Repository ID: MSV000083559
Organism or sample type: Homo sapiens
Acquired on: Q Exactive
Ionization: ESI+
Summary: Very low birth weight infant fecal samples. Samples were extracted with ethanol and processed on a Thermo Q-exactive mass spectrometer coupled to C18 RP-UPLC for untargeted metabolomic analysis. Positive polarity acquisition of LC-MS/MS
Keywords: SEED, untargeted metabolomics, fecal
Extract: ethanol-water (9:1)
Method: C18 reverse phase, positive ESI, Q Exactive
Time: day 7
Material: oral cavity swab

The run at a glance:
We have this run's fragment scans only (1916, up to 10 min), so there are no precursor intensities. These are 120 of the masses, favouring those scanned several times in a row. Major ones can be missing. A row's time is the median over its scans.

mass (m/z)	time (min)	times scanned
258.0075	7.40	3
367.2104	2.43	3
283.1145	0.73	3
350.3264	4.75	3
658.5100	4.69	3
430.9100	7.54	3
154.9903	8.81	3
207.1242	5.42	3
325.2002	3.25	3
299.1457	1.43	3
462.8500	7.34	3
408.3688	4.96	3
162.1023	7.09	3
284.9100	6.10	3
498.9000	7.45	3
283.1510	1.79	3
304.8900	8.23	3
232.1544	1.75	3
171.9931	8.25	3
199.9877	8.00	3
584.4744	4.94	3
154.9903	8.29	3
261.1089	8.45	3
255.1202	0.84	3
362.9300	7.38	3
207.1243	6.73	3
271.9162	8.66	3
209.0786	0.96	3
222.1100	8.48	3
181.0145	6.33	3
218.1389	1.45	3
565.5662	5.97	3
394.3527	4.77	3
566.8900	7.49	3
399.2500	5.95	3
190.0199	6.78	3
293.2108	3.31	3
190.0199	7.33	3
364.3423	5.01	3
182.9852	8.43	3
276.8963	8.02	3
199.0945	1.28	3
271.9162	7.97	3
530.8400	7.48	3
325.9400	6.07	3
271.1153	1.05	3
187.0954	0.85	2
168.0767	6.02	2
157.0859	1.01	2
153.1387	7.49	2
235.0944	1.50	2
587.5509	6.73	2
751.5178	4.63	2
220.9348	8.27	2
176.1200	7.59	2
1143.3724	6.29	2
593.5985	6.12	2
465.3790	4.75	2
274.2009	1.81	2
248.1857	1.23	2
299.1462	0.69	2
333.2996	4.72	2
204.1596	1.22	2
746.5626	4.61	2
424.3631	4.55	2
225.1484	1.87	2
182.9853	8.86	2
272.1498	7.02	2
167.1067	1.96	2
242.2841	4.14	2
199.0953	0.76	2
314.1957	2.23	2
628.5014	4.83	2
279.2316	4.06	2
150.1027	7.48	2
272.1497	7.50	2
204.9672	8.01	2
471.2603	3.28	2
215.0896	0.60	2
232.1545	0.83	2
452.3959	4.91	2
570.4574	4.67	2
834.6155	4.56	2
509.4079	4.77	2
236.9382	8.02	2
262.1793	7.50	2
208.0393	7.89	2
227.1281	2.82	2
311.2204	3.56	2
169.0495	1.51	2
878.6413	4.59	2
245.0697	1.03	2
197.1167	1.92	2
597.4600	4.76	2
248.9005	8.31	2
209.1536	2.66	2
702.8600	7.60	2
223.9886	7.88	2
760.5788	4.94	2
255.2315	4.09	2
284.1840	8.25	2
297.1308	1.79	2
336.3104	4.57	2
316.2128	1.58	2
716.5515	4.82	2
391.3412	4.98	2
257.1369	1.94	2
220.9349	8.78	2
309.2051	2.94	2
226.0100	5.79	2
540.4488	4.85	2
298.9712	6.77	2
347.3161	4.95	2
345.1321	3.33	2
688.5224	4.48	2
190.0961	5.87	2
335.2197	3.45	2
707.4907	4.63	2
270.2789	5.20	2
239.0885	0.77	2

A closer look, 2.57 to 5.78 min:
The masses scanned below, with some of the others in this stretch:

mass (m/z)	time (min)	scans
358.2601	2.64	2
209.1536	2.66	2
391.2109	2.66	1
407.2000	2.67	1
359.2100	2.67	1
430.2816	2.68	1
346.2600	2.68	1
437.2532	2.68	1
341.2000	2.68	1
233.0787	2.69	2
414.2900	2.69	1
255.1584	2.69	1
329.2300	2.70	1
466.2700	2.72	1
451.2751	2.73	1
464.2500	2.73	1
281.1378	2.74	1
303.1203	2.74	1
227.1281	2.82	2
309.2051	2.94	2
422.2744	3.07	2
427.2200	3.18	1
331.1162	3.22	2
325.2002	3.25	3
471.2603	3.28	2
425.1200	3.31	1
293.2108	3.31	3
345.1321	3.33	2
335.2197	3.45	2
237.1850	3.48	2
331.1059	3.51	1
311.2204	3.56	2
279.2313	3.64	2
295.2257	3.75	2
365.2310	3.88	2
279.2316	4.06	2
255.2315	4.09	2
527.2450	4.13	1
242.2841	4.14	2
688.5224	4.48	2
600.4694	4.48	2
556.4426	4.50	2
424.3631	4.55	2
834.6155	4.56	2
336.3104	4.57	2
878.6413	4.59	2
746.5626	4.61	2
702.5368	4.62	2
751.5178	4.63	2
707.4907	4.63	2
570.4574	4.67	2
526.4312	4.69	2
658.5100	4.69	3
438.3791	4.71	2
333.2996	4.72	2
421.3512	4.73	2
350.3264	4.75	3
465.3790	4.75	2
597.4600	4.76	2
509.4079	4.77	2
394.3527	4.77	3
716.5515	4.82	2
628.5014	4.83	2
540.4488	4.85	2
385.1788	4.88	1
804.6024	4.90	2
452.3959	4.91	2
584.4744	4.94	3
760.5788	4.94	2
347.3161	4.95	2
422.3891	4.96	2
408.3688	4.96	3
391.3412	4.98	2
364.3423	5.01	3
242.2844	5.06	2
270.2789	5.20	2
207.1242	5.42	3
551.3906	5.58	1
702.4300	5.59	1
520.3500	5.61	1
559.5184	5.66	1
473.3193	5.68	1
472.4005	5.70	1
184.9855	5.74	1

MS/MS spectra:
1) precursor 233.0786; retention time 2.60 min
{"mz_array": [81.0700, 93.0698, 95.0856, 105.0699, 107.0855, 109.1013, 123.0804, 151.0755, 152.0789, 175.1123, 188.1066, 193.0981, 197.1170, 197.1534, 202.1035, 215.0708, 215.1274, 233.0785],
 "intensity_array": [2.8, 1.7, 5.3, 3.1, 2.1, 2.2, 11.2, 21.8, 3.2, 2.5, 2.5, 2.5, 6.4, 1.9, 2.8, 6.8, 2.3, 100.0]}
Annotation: C11H14NaO4+; most likely C11H14O4 as [M+Na]+. No structure assigned. Estimated probability 0.78.
Peak formulas, by exact mass: m/z 81.0700 C6H9+; m/z 93.0698 C7H9+; m/z 95.0856 C7H11+; m/z 105.0699 C8H9+; m/z 107.0855 C8H11+; m/z 109.1013 C8H13+; m/z 123.0804 C8H11O+; m/z 151.0755 C9H11O2+; m/z 233.0785 C11H14NaO4+ precursor
Chance of each structure for C11H14O4 [M+Na]+: COc1ccc(CCC(=O)O)cc1OC: 14%; other: 86%

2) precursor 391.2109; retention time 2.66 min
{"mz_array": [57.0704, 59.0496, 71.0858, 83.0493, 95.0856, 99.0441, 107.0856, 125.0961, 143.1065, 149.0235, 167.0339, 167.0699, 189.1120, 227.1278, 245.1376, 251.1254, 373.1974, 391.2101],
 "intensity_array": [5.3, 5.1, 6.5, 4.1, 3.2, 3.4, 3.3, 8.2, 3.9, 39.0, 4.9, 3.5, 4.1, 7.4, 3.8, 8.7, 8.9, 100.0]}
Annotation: C20H32NaO6+; most likely C20H32O6 as [M+Na]+. No structure assigned. Estimated probability 0.74.
Peak formulas, by exact mass: m/z 57.0704 C4H9+; m/z 59.0496 C3H7O+; m/z 71.0858 C5H11+; m/z 83.0493 C5H7O+; m/z 95.0856 C7H11+; m/z 99.0441 C5H7O2+; m/z 107.0856 C8H11+; m/z 125.0961 C8H13O+; m/z 143.1065 C8H15O2+; m/z 149.0235 C8H5O3+; m/z 167.0339 C8H7O4+; m/z 167.0699 C9H11O3+; m/z 189.1120 C9H17O4+; m/z 227.1278 C12H19O4+; m/z 251.1254 C12H20NaO4+; m/z 373.1974 C20H30NaO5+; m/z 391.2101 C20H32NaO6+ precursor

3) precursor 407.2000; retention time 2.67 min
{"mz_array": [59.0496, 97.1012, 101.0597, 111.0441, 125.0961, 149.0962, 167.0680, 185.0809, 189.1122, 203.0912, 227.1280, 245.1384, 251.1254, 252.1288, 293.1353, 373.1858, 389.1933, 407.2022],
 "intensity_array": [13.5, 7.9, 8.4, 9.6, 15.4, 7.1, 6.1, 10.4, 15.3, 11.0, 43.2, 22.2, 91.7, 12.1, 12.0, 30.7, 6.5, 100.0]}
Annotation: Fragments with one fitting formula: 97.1012 C7H13+, 59.0496 C3H7O+.

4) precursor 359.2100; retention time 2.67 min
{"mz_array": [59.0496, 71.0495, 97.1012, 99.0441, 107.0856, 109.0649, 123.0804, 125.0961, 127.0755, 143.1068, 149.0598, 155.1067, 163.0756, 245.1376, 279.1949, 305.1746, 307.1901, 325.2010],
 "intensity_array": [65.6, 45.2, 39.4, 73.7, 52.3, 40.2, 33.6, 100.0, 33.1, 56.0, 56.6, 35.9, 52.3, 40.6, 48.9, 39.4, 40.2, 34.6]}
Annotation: Fragments with one fitting formula: 107.0856 C8H11+, 97.1012 C7H13+, 59.0496 C3H7O+.

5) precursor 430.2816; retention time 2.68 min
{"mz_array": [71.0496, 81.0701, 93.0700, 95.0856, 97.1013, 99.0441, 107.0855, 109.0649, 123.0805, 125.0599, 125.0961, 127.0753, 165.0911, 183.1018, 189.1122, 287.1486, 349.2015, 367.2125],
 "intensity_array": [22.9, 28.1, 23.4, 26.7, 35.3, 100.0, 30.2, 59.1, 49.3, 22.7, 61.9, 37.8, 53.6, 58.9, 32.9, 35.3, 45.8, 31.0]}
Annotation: C22H40NO7+; most likely C22H36O7 as [M+NH4]+. No structure assigned. Estimated probability 0.89.
Peak formulas, by exact mass: m/z 71.0496 C4H7O+; m/z 81.0701 C6H9+; m/z 93.0700 C7H9+; m/z 95.0856 C7H11+; m/z 97.1013 C7H13+; m/z 99.0441 C5H7O2+; m/z 107.0855 C8H11+; m/z 109.0649 C7H9O+; m/z 123.0805 C8H11O+; m/z 125.0599 C7H9O2+; m/z 125.0961 C8H13O+; m/z 127.0753 C7H11O2+; m/z 165.0911 C10H13O2+; m/z 183.1018 C10H15O3+; m/z 189.1122 C9H17O4+; m/z 287.1486 C14H23O6+; m/z 349.2015 C20H29O5+; m/z 367.2125 C20H31O6+

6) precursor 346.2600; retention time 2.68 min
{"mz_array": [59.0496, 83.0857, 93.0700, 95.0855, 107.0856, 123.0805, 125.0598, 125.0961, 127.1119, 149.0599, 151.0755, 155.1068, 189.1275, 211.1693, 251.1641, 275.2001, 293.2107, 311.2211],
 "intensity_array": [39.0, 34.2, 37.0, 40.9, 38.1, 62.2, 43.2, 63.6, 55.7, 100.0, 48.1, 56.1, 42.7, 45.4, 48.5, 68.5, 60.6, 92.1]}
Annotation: Tentative composition C18H36NO5+. A better scan would help confirm this. Estimated probability 0.79.
Peak formulas, by exact mass: m/z 59.0496 C3H7O+; m/z 83.0857 C6H11+; m/z 93.0700 C7H9+; m/z 95.0855 C7H11+; m/z 107.0856 C8H11+; m/z 123.0805 C8H11O+; m/z 125.0598 C7H9O2+; m/z 125.0961 C8H13O+; m/z 127.1119 C8H15O+; m/z 149.0599 C9H9O2+; m/z 151.0755 C9H11O2+; m/z 155.1068 C9H15O2+; m/z 189.1275 C13H17O+; m/z 211.1693 C13H23O2+; m/z 251.1641 C15H23O3+; m/z 275.2001 C18H27O2+; m/z 293.2107 C18H29O3+; m/z 311.2211 C18H31O4+

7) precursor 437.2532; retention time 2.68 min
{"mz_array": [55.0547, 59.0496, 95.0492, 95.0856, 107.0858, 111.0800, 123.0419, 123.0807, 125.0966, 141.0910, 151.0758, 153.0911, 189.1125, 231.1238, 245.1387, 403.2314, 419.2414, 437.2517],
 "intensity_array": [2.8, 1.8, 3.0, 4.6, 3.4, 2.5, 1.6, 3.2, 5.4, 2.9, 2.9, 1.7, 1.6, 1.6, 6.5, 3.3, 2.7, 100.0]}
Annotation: Tentative formulas, best first: C24H37O7+ 0.85; C25H33N4O3+ 0.08. Assuming C24H37O7+: fragments: 419.2414 C24H35O6+, 245.1387 C12H21O5+, 231.1238 C11H19O5+, 189.1125 C9H17O4+, 153.0911 C9H13O2+, 151.0758 C9H11O2+, 141.0910 C8H13O2+, 125.0966 C8H13O+, 123.0807 C8H11O+, 111.0800 C7H11O+, 107.0858 C8H11+, 95.0856 C7H11+, 95.0492 C6H7O+, 59.0496 C3H7O+, 55.0547 C4H7+. Losses from the precursor: H2O to 419.2414.

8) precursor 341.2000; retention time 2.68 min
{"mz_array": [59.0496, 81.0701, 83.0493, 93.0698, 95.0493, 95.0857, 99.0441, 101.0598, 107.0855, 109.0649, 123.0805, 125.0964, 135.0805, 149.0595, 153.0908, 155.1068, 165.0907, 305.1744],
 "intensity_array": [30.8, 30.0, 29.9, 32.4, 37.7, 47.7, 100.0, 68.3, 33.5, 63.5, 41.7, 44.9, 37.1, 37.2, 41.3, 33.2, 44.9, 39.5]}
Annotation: Fragments with one fitting formula: 107.0855 C8H11+, 95.0857 C7H11+, 93.0698 C7H9+, 81.0701 C6H9+, 59.0496 C3H7O+.

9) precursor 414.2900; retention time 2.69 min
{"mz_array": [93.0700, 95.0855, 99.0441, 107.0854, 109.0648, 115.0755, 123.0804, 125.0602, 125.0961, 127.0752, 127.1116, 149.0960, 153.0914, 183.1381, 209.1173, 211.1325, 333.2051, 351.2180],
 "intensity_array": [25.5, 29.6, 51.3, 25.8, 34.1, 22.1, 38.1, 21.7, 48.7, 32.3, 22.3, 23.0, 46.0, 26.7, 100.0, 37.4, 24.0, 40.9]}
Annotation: Fragments with one fitting formula: 107.0854 C8H11+, 95.0855 C7H11+, 93.0700 C7H9+.

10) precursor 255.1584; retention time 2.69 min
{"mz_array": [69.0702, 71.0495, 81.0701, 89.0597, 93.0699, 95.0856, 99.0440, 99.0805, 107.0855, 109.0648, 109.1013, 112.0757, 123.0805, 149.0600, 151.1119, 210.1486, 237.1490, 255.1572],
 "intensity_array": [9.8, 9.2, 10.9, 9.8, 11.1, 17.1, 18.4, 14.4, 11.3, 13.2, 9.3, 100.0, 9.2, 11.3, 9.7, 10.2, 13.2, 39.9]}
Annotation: The ion is C14H23O4+. A better scan would help confirm this.

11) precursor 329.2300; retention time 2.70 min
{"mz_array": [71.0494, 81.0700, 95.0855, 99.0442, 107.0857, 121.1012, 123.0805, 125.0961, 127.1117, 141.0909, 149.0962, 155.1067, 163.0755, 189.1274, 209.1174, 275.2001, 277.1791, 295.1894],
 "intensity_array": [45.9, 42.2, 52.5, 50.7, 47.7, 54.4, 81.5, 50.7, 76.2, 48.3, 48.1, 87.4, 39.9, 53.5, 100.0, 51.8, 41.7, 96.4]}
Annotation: C18H33O5+; most likely C18H32O5 as [M+H]+. No structure assigned. Estimated probability 0.82.
Peak formulas, by exact mass: m/z 71.0494 C4H7O+; m/z 81.0700 C6H9+; m/z 95.0855 C7H11+; m/z 99.0442 C5H7O2+; m/z 107.0857 C8H11+; m/z 121.1012 C9H13+; m/z 123.0805 C8H11O+; m/z 125.0961 C8H13O+; m/z 127.1117 C8H15O+; m/z 141.0909 C8H13O2+; m/z 149.0962 C10H13O+; m/z 155.1067 C9H15O2+; m/z 163.0755 C10H11O2+; m/z 275.2001 C18H27O2+; m/z 277.1791 C17H25O3+; m/z 295.1894 C17H27O4+

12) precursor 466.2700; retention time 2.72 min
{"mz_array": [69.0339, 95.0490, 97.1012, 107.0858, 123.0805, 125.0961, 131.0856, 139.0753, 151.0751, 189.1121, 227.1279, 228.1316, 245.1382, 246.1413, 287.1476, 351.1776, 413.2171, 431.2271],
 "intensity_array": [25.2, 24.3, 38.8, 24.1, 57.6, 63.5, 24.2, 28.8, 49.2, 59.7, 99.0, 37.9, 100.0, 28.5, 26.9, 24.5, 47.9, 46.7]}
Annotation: Fragments with one fitting formula: 131.0856 C10H11+, 107.0858 C8H11+, 97.1012 C7H13+.

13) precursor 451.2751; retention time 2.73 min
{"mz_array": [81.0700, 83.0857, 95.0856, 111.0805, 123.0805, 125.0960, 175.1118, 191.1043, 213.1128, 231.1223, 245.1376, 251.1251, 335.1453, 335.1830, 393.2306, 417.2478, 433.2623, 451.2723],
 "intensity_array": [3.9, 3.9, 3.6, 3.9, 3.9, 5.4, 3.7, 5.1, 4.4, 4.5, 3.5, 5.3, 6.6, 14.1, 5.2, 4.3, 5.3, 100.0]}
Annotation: Tentative formulas, best first: C19H39N4O8+ 0.22. Fragments with one fitting formula: 95.0856 C7H11+, 83.0857 C6H11+, 81.0700 C6H9+.

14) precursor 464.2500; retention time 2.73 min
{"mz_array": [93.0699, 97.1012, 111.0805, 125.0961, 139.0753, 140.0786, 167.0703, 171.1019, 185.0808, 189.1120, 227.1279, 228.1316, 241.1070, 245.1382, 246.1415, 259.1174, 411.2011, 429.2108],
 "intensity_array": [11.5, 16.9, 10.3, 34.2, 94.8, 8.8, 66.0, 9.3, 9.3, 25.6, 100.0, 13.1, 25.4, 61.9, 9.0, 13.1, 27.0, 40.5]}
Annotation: Tentative composition C21H38NO10+.
Peak formulas, by exact mass: m/z 93.0699 C7H9+; m/z 97.1012 C7H13+; m/z 111.0805 C7H11O+; m/z 125.0961 C8H13O+; m/z 139.0753 C8H11O2+; m/z 167.0703 C9H11O3+; m/z 171.1019 C9H15O3+; m/z 185.0808 C9H13O4+; m/z 189.1120 C9H17O4+; m/z 227.1279 C12H19O4+; m/z 241.1070 C12H17O5+; m/z 245.1382 C12H21O5+; m/z 259.1174 C12H19O6+; m/z 411.2011 C21H31O8+; m/z 429.2108 C21H33O9+

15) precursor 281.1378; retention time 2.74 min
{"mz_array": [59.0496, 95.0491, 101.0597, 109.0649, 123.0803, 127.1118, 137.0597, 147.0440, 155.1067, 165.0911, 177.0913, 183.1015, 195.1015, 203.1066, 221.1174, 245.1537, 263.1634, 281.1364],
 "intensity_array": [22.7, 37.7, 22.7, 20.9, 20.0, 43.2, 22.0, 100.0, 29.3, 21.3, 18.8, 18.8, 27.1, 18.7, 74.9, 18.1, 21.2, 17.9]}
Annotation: C15H21O5+; most likely C15H20O5 as [M+H]+. No structure assigned. Estimated probability 0.76.
Peak formulas, by exact mass: m/z 59.0496 C3H7O+; m/z 95.0491 C6H7O+; m/z 101.0597 C5H9O2+; m/z 109.0649 C7H9O+; m/z 123.0803 C8H11O+; m/z 127.1118 C8H15O+; m/z 137.0597 C8H9O2+; m/z 147.0440 C9H7O2+; m/z 155.1067 C9H15O2+; m/z 165.0911 C10H13O2+; m/z 177.0913 C11H13O2+; m/z 183.1015 C10H15O3+; m/z 195.1015 C11H15O3+; m/z 203.1066 C13H15O2+; m/z 221.1174 C13H17O3+; m/z 281.1364 C15H21O5+ precursor
Chance of each structure for C15H20O5 [M+H]+: Phaseic acid, CC(C=CC1(O)C2(C)COC1(C)CC(=O)C2)=CC(=O)O: 31%; other: 69%

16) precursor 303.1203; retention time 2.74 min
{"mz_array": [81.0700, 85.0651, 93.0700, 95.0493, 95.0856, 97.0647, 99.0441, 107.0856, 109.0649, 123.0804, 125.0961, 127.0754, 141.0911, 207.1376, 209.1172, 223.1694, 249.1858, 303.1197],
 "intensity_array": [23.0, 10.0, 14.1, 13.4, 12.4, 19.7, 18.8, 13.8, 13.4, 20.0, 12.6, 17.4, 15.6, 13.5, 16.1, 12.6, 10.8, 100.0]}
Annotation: Comes out with scan 15, and the two masses fit one molecule, C15H20O5, as [M+H]+ there and [M+Na]+ here. The ion is then C15H20NaO5+.
Peak formulas, by exact mass: m/z 81.0700 C6H9+; m/z 85.0651 C5H9O+; m/z 93.0700 C7H9+; m/z 95.0493 C6H7O+; m/z 95.0856 C7H11+; m/z 97.0647 C6H9O+; m/z 99.0441 C5H7O2+; m/z 107.0856 C8H11+; m/z 109.0649 C7H9O+; m/z 123.0804 C8H11O+; m/z 125.0961 C8H13O+; m/z 127.0754 C7H11O2+; m/z 141.0911 C8H13O2+; m/z 207.1376 C13H19O2+; m/z 209.1172 C12H17O3+; m/z 303.1197 C15H20NaO5+ precursor

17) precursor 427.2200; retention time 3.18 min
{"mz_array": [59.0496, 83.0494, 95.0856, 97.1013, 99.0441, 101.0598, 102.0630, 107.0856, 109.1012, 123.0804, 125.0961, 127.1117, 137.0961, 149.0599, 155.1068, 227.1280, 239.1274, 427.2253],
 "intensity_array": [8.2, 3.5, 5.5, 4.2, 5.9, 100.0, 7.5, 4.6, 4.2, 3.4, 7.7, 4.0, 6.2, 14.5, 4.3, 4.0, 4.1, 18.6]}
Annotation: Tentative formulas, best first: C18H35O11+ 0.09. Fragments with one fitting formula: 95.0856 C7H11+, 59.0496 C3H7O+.

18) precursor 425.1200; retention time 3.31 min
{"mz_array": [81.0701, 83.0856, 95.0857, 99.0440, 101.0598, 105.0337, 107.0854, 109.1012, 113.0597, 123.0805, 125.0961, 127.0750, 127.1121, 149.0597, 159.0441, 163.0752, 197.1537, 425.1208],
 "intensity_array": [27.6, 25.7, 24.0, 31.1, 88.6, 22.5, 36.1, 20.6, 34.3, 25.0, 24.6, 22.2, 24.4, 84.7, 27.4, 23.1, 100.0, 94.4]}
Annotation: Tentative formulas, best first: C18H21N2O10+ 0.23. Fragments with one fitting formula: 109.1012 C8H13+, 107.0854 C8H11+, 95.0857 C7H11+, 83.0856 C6H11+, 81.0701 C6H9+.

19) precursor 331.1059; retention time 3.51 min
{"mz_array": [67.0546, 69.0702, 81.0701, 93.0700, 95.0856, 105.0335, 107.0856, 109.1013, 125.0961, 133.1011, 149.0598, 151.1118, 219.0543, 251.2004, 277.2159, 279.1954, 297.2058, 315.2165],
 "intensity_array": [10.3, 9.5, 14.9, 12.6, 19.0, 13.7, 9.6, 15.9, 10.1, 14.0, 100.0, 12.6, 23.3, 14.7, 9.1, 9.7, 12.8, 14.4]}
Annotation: Fragments with one fitting formula: 133.1011 C10H13+, 109.1013 C8H13+, 107.0856 C8H11+, 95.0856 C7H11+, 93.0700 C7H9+, 81.0701 C6H9+, 69.0702 C5H9+, 67.0546 C5H7+.

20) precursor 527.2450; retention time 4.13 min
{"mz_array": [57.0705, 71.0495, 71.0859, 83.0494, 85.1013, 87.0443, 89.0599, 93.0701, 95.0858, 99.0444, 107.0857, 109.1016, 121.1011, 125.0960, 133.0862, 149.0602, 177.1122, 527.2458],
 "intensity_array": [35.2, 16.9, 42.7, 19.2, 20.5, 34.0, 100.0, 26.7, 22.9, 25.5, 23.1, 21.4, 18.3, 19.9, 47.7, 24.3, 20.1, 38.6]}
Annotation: Tentative formulas, best first: C21H39N2O13+ 0.12; C26H39O11+ 0.08; C30H39O6S+ 0.08. Fragments with one fitting formula: 121.1011 C9H13+, 109.1016 C8H13+, 107.0857 C8H11+, 95.0858 C7H11+, 93.0701 C7H9+, 89.0599 C4H9O2+, 87.0443 C4H7O2+, 85.1013 C6H13+, 71.0859 C5H11+, 57.0705 C4H9+. Possible markers: 89.0599 (polyethylene glycol unit).

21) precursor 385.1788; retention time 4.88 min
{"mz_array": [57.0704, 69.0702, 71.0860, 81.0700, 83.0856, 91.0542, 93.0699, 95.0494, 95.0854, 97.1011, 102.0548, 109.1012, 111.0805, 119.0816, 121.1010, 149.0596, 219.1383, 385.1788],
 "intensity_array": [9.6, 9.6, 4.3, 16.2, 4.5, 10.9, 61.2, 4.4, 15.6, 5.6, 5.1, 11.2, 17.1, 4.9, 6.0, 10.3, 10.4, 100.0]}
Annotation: Tentative formulas, best first: C18H29N2O5S+ 0.14. Fragments with one fitting formula: 121.1010 C9H13+, 109.1012 C8H13+, 102.0548 C4H8NO2+, 97.1011 C7H13+, 95.0854 C7H11+, 93.0699 C7H9+, 91.0542 C7H7+, 83.0856 C6H11+, 81.0700 C6H9+, 71.0860 C5H11+, 69.0702 C5H9+, 57.0704 C4H9+. Possible markers: 91.0542 (benzyl or tropylium).

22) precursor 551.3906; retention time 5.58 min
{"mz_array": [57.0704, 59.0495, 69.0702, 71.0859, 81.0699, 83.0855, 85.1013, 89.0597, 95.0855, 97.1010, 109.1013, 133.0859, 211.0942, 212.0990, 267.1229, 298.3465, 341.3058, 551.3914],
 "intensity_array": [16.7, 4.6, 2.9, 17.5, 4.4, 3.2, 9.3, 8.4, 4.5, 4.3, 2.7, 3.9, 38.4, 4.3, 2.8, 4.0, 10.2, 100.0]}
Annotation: Tentative composition C30H56NaO7+.
Peak formulas, by exact mass: m/z 57.0704 C4H9+; m/z 59.0495 C3H7O+; m/z 69.0702 C5H9+; m/z 71.0859 C5H11+; m/z 81.0699 C6H9+; m/z 83.0855 C6H11+; m/z 85.1013 C6H13+; m/z 95.0855 C7H11+; m/z 97.1010 C7H13+; m/z 109.1013 C8H13+; m/z 211.0942 C9H16NaO4+; m/z 267.1229 C14H19O5+; m/z 341.3058 C21H41O3+; m/z 551.3914 C30H56NaO7+ precursor

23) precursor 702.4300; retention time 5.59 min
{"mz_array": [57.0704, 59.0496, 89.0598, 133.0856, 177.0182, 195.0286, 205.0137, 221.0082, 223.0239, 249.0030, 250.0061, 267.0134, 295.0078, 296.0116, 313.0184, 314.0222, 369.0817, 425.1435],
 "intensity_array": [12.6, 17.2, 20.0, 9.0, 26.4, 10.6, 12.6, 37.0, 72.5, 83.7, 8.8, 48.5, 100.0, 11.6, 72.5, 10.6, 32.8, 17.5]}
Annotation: Tentative formulas, best first: C36H65NO10P+ 0.08. Fragments with one fitting formula: 89.0598 C4H9O2+, 59.0496 C3H7O+, 57.0704 C4H9+. Possible markers: 89.0598 (polyethylene glycol unit).

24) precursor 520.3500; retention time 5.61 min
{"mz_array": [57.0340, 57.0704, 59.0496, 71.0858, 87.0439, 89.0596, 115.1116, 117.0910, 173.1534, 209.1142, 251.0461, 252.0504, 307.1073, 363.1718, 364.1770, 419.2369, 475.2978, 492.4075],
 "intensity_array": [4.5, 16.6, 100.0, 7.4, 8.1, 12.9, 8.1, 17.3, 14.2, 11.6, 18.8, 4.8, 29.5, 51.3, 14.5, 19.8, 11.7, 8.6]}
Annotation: Fragments with one fitting formula: 89.0596 C4H9O2+, 87.0439 C4H7O2+, 71.0858 C5H11+, 59.0496 C3H7O+, 57.0704 C4H9+.

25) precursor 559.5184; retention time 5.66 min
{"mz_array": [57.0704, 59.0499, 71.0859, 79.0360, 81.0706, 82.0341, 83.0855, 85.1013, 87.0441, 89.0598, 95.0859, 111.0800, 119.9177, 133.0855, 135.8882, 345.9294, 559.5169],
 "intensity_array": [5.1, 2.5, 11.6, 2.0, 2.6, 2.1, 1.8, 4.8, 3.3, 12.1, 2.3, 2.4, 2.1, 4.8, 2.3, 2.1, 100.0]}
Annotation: Tentative composition C34H68N2NaO2+. This ion alone may not settle the call. Estimated probability 0.69.
Peak formulas, by exact mass: m/z 57.0704 C4H9+; m/z 59.0499 C3H7O+; m/z 71.0859 C5H11+; m/z 81.0706 C6H9+; m/z 83.0855 C6H11+; m/z 85.1013 C6H13+; m/z 87.0441 C4H7O2+; m/z 95.0859 C7H11+; m/z 111.0800 C7H11O+; m/z 559.5169 C34H68N2NaO2+ precursor

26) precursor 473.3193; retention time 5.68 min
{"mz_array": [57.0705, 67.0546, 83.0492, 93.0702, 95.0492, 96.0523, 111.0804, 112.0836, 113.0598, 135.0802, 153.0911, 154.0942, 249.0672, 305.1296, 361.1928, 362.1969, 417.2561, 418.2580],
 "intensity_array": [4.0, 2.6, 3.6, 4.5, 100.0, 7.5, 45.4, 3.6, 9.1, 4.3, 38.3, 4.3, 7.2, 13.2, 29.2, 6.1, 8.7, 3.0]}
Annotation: The ion is C29H46O3P+. A better scan would help confirm this.

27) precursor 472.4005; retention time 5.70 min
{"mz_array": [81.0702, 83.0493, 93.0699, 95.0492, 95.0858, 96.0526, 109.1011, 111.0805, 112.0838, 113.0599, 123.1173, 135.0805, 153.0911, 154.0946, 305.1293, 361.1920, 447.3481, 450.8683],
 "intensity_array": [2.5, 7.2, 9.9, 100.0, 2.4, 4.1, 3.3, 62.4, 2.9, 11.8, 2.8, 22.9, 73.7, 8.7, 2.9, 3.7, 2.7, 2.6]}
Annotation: C27H54NO5+; most likely C27H50O5 as [M+NH4]+. No structure assigned. A better scan would help confirm this. Estimated probability 0.73.
Peak formulas, by exact mass: m/z 83.0493 C5H7O+; m/z 93.0699 C7H9+; m/z 95.0492 C6H7O+; m/z 111.0805 C7H11O+; m/z 113.0599 C6H9O2+; m/z 135.0805 C9H11O+; m/z 153.0911 C9H13O2+

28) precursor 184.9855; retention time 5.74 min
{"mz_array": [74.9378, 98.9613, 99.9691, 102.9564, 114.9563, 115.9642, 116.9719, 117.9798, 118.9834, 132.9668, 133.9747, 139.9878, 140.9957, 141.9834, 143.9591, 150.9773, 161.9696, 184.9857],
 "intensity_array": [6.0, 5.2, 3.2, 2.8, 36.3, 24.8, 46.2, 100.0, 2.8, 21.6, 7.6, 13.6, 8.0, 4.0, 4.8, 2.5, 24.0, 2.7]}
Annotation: Likely inorganic or metal-containing ion. Estimated probability 0.80.

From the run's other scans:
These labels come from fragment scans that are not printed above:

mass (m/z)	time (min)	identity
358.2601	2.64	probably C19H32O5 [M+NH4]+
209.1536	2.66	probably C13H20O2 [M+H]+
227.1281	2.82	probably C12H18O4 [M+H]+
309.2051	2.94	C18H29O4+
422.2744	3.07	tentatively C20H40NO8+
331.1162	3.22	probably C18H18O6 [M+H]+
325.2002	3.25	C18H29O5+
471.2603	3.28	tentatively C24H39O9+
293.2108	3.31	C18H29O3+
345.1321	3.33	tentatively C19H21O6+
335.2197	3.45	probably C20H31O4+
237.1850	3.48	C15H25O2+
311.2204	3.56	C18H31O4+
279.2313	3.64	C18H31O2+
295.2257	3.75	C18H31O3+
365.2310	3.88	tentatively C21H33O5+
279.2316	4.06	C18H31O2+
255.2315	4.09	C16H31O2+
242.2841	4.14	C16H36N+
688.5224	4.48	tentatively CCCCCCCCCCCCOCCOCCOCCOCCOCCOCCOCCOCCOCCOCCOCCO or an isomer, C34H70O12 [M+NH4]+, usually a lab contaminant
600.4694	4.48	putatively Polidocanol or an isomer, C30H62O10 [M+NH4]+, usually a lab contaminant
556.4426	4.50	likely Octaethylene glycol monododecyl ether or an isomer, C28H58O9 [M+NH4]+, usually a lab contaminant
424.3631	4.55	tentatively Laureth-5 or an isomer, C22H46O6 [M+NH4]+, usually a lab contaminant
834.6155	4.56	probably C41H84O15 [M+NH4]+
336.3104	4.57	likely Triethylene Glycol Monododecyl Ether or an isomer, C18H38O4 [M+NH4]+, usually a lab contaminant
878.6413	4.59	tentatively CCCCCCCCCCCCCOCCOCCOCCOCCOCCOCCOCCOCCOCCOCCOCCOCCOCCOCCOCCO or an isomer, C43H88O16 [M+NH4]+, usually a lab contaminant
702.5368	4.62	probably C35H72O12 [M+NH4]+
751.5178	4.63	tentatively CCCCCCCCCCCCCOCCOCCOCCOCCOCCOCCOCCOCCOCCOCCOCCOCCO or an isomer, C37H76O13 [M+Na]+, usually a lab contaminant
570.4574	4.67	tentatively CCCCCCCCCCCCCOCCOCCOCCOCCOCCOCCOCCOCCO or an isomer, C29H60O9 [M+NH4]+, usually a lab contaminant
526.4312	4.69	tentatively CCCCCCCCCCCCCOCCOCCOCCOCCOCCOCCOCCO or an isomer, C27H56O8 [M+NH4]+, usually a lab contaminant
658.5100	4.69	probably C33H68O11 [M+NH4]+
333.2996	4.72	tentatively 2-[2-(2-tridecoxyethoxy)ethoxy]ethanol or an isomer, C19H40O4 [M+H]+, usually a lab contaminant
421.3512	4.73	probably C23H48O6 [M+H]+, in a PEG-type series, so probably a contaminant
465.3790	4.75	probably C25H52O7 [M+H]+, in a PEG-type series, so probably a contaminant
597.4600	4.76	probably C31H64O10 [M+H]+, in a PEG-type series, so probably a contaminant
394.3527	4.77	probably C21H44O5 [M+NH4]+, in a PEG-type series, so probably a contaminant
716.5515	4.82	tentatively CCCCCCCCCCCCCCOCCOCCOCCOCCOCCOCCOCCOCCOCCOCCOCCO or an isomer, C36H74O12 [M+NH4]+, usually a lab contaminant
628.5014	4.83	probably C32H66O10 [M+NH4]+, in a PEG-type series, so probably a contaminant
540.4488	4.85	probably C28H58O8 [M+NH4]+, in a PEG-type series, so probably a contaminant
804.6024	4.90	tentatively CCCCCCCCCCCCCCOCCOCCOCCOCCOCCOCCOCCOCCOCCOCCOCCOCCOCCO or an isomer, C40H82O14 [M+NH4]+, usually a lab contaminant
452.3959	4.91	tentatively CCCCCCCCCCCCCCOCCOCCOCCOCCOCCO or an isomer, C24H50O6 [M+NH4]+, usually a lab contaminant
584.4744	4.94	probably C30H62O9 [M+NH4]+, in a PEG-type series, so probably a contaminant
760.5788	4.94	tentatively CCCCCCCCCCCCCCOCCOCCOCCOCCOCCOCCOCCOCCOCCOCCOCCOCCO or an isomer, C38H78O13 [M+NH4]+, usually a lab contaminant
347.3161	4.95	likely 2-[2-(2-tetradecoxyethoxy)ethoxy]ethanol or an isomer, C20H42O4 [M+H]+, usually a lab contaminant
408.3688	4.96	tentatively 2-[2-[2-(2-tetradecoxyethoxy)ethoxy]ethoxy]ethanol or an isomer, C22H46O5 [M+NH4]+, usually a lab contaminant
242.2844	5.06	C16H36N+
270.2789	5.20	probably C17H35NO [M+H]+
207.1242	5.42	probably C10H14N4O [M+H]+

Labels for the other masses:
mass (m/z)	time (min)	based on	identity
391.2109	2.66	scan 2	probably C20H32O6 [M+Na]+
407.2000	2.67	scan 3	unlabelled
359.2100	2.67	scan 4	unlabelled
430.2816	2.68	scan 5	probably C22H36O7 [M+NH4]+
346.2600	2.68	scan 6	tentatively C18H36NO5+
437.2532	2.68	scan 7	unlabelled
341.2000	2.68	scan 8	unlabelled
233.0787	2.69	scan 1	probably C11H14O4 [M+Na]+
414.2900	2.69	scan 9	unlabelled
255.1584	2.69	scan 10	probably C14H23O4+
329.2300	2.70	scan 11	probably C18H32O5 [M+H]+
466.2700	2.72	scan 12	unlabelled
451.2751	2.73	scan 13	unlabelled
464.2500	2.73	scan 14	tentatively C21H38NO10+
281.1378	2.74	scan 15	probably C15H20O5 [M+H]+
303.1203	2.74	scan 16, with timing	probably [M+Na]+ of the molecule that gives 281.1378 (C15H20O5)
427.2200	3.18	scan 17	unlabelled
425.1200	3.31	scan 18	unlabelled
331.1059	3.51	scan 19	unlabelled
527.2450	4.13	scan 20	unlabelled
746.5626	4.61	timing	probably [M+NH4]+ of the molecule that gives 751.5178 (C37H76O13), usually a lab contaminant
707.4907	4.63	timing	probably [M+Na]+ of the molecule that gives 702.5368 (C35H72O12)
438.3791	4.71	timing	probably [M+NH4]+ of the molecule that gives 421.3512 (C23H48O6), in a PEG-type series, so probably a contaminant
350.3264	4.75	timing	probably [M+NH4]+ of the molecule that gives 333.2996 (tentatively 2-[2-(2-tridecoxyethoxy)ethoxy]ethanol or an isomer), usually a lab contaminant
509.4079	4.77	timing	probably [M+H]+ of the molecule that gives 526.4312 (tentatively CCCCCCCCCCCCCOCCOCCOCCOCCOCCOCCOCCO or an isomer), usually a lab contaminant
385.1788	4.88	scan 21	unlabelled
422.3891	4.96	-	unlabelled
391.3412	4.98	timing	probably [M+H]+ of the molecule that gives 408.3688 (C22H46O5), usually a lab contaminant
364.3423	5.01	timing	probably [M+NH4]+ of the molecule that gives 347.3161 (likely 2-[2-(2-tetradecoxyethoxy)ethoxy]ethanol or an isomer), usually a lab contaminant
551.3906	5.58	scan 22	tentatively C30H56NaO7+
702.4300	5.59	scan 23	unlabelled
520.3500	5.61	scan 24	unlabelled
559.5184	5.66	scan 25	tentatively C34H68N2NaO2+
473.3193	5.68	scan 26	probably C29H46O3P+
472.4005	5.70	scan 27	probably C27H50O5 [M+NH4]+
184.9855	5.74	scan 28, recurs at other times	probably an inorganic or metal-containing ion (perhaps background, or a peak's tail)

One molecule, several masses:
- At 2.74 min, 2 masses probably come from one molecule, C15H20O5: 281.1378 [M+H]+ and 303.1203 [M+Na]+.
- At 4.62 min, 2 masses probably come from one molecule, C35H72O12: 702.5368 [M+NH4]+ and 707.4907 [M+Na]+.
- At 4.63 min, 2 masses probably come from one molecule, tentatively CCCCCCCCCCCCCOCCOCCOCCOCCOCCOCCOCCOCCOCCOCCOCCOCCO or an isomer (C37H76O13), usually a lab contaminant: 751.5178 [M+Na]+ and 746.5626 [M+NH4]+.
- At 4.69 min, 2 masses probably come from one molecule, tentatively CCCCCCCCCCCCCOCCOCCOCCOCCOCCOCCOCCO or an isomer (C27H56O8), usually a lab contaminant: 526.4312 [M+NH4]+ and 509.4079 [M+H]+.
- At 4.72 min, 2 masses probably come from one molecule, tentatively 2-[2-(2-tridecoxyethoxy)ethoxy]ethanol or an isomer (C19H40O4), usually a lab contaminant: 333.2996 [M+H]+ and 350.3264 [M+NH4]+.
- At 4.73 min, 2 masses probably come from one molecule, C23H48O6, in a PEG-type series, so probably a contaminant: 421.3512 [M+H]+ and 438.3791 [M+NH4]+.
- At 4.95 min, 2 masses probably come from one molecule, likely 2-[2-(2-tetradecoxyethoxy)ethoxy]ethanol or an isomer (C20H42O4), usually a lab contaminant: 347.3161 [M+H]+ and 364.3423 [M+NH4]+.
- At 4.96 min, 2 masses probably come from one molecule, tentatively 2-[2-[2-(2-tetradecoxyethoxy)ethoxy]ethoxy]ethanol or an isomer (C22H46O5), usually a lab contaminant: 408.3688 [M+NH4]+ and 391.3412 [M+H]+.